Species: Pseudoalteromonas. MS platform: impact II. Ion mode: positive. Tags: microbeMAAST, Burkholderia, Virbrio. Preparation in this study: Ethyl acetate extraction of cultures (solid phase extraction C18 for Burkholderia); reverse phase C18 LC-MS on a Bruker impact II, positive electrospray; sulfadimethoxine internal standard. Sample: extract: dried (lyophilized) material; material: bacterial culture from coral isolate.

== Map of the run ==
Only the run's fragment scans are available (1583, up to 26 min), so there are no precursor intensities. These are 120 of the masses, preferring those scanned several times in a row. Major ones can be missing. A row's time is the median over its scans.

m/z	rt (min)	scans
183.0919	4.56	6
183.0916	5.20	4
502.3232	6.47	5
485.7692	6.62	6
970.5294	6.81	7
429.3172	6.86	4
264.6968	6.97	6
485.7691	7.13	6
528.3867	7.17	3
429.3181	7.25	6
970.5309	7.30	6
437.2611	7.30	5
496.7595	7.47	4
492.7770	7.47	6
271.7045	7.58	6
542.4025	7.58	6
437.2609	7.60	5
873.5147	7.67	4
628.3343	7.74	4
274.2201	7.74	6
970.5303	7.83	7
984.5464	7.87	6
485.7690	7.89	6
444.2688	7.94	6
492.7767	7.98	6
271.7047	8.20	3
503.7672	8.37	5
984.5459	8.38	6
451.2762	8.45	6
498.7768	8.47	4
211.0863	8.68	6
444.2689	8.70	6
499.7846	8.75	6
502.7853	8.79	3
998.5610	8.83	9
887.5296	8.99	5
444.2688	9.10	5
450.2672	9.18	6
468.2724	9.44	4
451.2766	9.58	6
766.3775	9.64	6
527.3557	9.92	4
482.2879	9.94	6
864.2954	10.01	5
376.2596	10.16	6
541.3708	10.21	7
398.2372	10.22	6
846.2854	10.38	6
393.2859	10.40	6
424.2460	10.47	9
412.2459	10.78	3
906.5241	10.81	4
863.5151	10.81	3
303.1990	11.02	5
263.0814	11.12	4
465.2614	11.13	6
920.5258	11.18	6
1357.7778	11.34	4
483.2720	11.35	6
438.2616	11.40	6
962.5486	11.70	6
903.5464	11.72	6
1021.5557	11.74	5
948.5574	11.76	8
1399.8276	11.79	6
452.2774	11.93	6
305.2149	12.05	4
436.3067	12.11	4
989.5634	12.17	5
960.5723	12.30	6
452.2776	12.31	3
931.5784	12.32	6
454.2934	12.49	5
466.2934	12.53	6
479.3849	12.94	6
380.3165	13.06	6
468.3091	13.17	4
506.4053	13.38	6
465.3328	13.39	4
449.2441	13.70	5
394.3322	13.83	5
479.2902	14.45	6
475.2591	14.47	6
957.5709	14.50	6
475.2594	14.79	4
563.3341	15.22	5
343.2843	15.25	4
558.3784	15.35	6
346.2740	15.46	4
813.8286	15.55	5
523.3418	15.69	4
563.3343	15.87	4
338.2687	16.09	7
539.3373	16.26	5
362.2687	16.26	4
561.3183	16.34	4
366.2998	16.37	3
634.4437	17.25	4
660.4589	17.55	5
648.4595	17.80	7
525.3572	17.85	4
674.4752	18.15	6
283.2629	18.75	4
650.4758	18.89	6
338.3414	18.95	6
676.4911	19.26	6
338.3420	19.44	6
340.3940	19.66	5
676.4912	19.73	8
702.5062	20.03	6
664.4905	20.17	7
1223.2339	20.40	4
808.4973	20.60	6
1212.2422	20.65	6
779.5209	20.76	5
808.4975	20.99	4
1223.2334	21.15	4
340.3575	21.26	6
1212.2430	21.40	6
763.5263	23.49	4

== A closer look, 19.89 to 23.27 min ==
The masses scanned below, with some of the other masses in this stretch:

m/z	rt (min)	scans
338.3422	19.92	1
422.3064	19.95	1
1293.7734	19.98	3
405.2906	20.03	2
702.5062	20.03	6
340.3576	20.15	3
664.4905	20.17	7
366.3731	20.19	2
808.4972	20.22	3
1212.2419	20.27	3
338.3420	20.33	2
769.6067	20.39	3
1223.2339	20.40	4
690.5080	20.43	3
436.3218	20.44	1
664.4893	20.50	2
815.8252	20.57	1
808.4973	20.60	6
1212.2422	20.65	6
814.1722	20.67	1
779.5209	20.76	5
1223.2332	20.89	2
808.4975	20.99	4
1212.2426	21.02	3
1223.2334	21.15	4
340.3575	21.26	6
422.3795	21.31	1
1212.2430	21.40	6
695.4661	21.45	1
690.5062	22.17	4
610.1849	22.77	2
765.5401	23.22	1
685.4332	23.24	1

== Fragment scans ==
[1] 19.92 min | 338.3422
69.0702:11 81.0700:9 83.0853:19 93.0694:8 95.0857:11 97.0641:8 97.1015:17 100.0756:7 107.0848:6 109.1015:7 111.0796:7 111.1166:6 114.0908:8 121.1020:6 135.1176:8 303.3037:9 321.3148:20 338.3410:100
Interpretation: C22H44NO+; most likely C22H43NO as [M+H]+. No structure assigned. Confidence 0.95. Class: Fatty Acyls.
Fragment ions:
- m/z 69.0702 C5H9+
- m/z 81.0700 C6H9+
- m/z 83.0853 C6H11+
- m/z 93.0694 C7H9+
- m/z 95.0857 C7H11+
- m/z 97.0641 C6H9O+
- m/z 97.1015 C7H13+
- m/z 100.0756 C5H10NO+
- m/z 107.0848 C8H11+
- m/z 109.1015 C8H13+
- m/z 111.0796 C7H11O+
- m/z 111.1166 C8H15+
- m/z 114.0908 C6H12NO+
- m/z 121.1020 C9H13+
- m/z 135.1176 C10H15+
- m/z 303.3037 C22H39+ (H2O + NH3 lost)
- m/z 321.3148 C22H41O+ (NH3 lost)
- m/z 338.3410 C22H44NO+ precursor

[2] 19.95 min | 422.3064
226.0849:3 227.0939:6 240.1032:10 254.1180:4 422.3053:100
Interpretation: Tentative composition C28H40NO2+. This scan alone may not settle the call.

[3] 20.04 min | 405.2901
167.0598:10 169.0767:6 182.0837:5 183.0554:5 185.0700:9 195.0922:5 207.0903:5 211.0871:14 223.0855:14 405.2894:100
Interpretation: C27H37N2O+; most likely C27H36N2O as [M+H]+. No structure assigned. Confidence 0.77. Class: Harmala alkaloids.
Fragment ions:
- m/z 167.0598 C11H7N2+
- m/z 169.0767 C11H9N2+
- m/z 182.0837 C12H10N2+•
- m/z 183.0554 C11H7N2O+
- m/z 185.0700 C11H9N2O+
- m/z 195.0922 C13H11N2+
- m/z 211.0871 C13H11N2O+ (C14H26 lost)
- m/z 405.2894 C27H37N2O+ precursor

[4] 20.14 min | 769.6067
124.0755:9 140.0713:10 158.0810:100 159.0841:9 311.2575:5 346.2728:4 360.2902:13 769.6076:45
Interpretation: Fragments with one fitting formula: 158.0810 C7H12NO3+, 124.0755 C7H10NO+. Formula: undetermined. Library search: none.

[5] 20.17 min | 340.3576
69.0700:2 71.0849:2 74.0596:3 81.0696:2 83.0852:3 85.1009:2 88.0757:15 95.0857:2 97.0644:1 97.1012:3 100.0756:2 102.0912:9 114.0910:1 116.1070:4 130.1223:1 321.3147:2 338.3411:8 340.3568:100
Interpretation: [M+H]+ of C22H45NO; probably Docosanamide, CCCCCCCCCCCCCCCCCCCCCC(N)=O or a near isomer. Confidence 0.70.
Fragment ions:
- m/z 69.0700 C5H9+
- m/z 71.0849 C5H11+
- m/z 74.0596 C3H8NO+
- m/z 81.0696 C6H9+
- m/z 83.0852 C6H11+
- m/z 85.1009 C6H13+
- m/z 88.0757 C4H10NO+
- m/z 95.0857 C7H11+
- m/z 97.0644 C6H9O+
- m/z 97.1012 C7H13+
- m/z 100.0756 C5H10NO+
- m/z 102.0912 C5H12NO+
- m/z 114.0910 C6H12NO+
- m/z 116.1070 C6H14NO+
- m/z 130.1223 C7H16NO+
- m/z 340.3568 C22H46NO+ precursor

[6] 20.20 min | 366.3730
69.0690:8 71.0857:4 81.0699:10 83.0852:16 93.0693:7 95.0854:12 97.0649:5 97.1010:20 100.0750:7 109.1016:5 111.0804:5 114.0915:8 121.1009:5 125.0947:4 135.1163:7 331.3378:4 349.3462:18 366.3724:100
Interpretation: C24H48NO+; most likely C24H47NO as [M+H]+. No structure assigned. Confidence 0.92.
Fragment ions:
- m/z 69.0690 C5H9+
- m/z 71.0857 C5H11+
- m/z 81.0699 C6H9+
- m/z 83.0852 C6H11+
- m/z 93.0693 C7H9+
- m/z 95.0854 C7H11+
- m/z 97.0649 C6H9O+
- m/z 97.1010 C7H13+
- m/z 100.0750 C5H10NO+
- m/z 109.1016 C8H13+
- m/z 111.0804 C7H11O+
- m/z 114.0915 C6H12NO+
- m/z 121.1009 C9H13+
- m/z 135.1163 C10H15+
- m/z 349.3462 C24H45O+ (NH3 lost)
- m/z 366.3724 C24H48NO+ precursor

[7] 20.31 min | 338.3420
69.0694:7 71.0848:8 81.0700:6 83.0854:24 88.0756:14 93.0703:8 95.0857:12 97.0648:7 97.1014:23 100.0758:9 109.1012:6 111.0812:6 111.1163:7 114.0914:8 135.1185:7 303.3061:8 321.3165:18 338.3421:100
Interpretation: Tentatively the lipid FA 22:1 amide (C22H43NO, [M+H]+). Confidence 0.53.
Fragment ions:
- m/z 69.0694 C5H9+
- m/z 71.0848 C5H11+
- m/z 81.0700 C6H9+
- m/z 83.0854 C6H11+
- m/z 88.0756 C4H10NO+
- m/z 93.0703 C7H9+
- m/z 95.0857 C7H11+
- m/z 97.0648 C6H9O+
- m/z 97.1014 C7H13+
- m/z 100.0758 C5H10NO+
- m/z 109.1012 C8H13+
- m/z 111.0812 C7H11O+
- m/z 111.1163 C8H15+
- m/z 114.0914 C6H12NO+
- m/z 321.3165 C22H41O+ (NH3 lost)
- m/z 338.3421 C22H44NO+ precursor

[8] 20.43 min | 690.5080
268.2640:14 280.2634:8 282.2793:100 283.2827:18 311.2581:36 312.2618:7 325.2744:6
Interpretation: C37H73NO8P+; most likely C37H72NO8P as [M+H]+. No structure assigned. Confidence 0.82.
Candidates for C37H72NO8P [M+H]+, with the chance of each:
- LNAPE 16:1/N-16:0, CCCCCCC=CCCCCCCCC(=O)OCC(O)COP(=O)(O)OCCNC(=O)CCCCCCCCCCCCCCC: 0.15
- CCCCCCCC=CCCCCCCCC(=O)NCCOP(=O)(O)OCC(O)COC(=O)CCCCCCCCCCCCCC: 0.06
- none of these: 0.79
Fragment ions:
- m/z 268.2640 C17H34NO+
- m/z 280.2634 C18H34NO+
- m/z 282.2793 C18H36NO+
- m/z 311.2581 C19H35O3+
- m/z 325.2744 C20H37O3+

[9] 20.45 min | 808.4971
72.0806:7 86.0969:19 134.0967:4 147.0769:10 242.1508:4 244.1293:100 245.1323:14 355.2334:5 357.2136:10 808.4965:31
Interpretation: Fragments with one fitting formula: 147.0769 C5H11N2O3+, 86.0969 C5H12N+, 72.0806 C4H10N+. Commonly read as 86.0969 (leucine or isoleucine immonium), though other structures fit. Formula: undetermined. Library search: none.

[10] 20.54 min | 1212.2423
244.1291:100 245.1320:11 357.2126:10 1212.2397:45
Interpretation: Tentative composition C59H48Cl2N7O18+. Confidence 0.57.

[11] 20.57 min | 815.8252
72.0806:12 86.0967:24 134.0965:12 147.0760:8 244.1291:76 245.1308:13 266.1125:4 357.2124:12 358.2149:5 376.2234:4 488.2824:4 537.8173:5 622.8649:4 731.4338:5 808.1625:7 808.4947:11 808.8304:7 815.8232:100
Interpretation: Fragments with one fitting formula: 147.0760 C5H11N2O3+, 134.0965 C9H12N+, 86.0967 C5H12N+, 72.0806 C4H10N+. Commonly read as 86.0967 (leucine or isoleucine immonium), though other structures fit. Formula: undetermined. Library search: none.

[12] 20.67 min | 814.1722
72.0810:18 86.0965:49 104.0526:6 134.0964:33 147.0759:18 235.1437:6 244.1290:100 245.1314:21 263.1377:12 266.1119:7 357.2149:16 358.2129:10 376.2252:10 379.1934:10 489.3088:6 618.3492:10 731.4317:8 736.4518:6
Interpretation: Fragments with one fitting formula: 147.0759 C5H11N2O3+, 134.0964 C9H12N+, 86.0965 C5H12N+, 72.0810 C4H10N+. Commonly read as 86.0965 (leucine or isoleucine immonium), though other structures fit. Formula: undetermined. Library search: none.

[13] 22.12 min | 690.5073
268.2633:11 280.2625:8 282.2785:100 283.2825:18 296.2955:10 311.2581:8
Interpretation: C37H73NO8P+; most likely C37H72NO8P as [M+H]+. No structure assigned. Confidence 0.83.
Candidates for C37H72NO8P [M+H]+, with the chance of each:
- LNAPE 16:1/N-16:0, CCCCCCC=CCCCCCCCC(=O)OCC(O)COP(=O)(O)OCCNC(=O)CCCCCCCCCCCCCCC: 0.15
- CCCCCCCC=CCCCCCCCC(=O)NCCOP(=O)(O)OCC(O)COC(=O)CCCCCCCCCCCCCC: 0.06
- none of these: 0.79
Fragment ions:
- m/z 268.2633 C17H34NO+
- m/z 280.2625 C18H34NO+
- m/z 282.2785 C18H36NO+
- m/z 296.2955 C19H38NO+
- m/z 311.2581 C19H35O3+

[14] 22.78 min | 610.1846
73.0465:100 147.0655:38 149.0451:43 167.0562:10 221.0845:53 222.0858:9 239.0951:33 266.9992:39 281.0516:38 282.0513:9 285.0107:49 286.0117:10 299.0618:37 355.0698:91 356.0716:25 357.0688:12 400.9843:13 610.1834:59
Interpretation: Fragments with one fitting formula: 167.0562 C6H7N4O2+, 147.0655 C6H11O4+. Formula: undetermined. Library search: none.

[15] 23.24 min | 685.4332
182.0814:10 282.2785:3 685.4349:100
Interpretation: Tentative composition C42H63NaO4P+. Another ion of the same compound would help confirm this.

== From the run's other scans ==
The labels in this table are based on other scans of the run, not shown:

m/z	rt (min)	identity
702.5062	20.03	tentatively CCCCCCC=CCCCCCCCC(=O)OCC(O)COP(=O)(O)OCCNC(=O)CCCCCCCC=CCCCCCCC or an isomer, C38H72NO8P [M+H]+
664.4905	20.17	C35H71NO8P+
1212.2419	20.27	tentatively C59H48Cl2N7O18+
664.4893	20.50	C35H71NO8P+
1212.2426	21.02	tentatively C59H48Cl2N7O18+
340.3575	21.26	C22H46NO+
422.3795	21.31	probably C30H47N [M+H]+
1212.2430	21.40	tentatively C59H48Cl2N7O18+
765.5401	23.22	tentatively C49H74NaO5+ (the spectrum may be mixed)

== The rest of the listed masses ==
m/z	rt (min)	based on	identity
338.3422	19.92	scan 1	probably C22H43NO [M+H]+
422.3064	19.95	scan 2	tentatively C28H40NO2+
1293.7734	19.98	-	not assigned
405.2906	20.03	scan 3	probably C27H36N2O [M+H]+
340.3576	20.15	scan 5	likely Docosanamide or an isomer, C22H45NO [M+H]+, usually a lab contaminant
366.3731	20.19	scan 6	probably C24H47NO [M+H]+
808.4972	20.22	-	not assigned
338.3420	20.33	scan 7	tentatively FA 22:1 amide, C22H43NO [M+H]+, usually a lab contaminant
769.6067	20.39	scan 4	not assigned
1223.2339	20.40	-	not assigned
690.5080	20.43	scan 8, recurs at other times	probably C37H72NO8P [M+H]+ (perhaps background, or a peak's tail)
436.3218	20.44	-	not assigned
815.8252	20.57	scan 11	not assigned
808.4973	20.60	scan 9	not assigned
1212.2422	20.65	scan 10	tentatively C59H48Cl2N7O18+
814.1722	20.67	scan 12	not assigned
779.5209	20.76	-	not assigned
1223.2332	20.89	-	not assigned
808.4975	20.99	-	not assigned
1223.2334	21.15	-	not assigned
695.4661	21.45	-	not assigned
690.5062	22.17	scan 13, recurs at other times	probably C37H72NO8P [M+H]+ (perhaps background, or a peak's tail)
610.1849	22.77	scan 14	not assigned
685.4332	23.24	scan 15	tentatively C42H63NaO4P+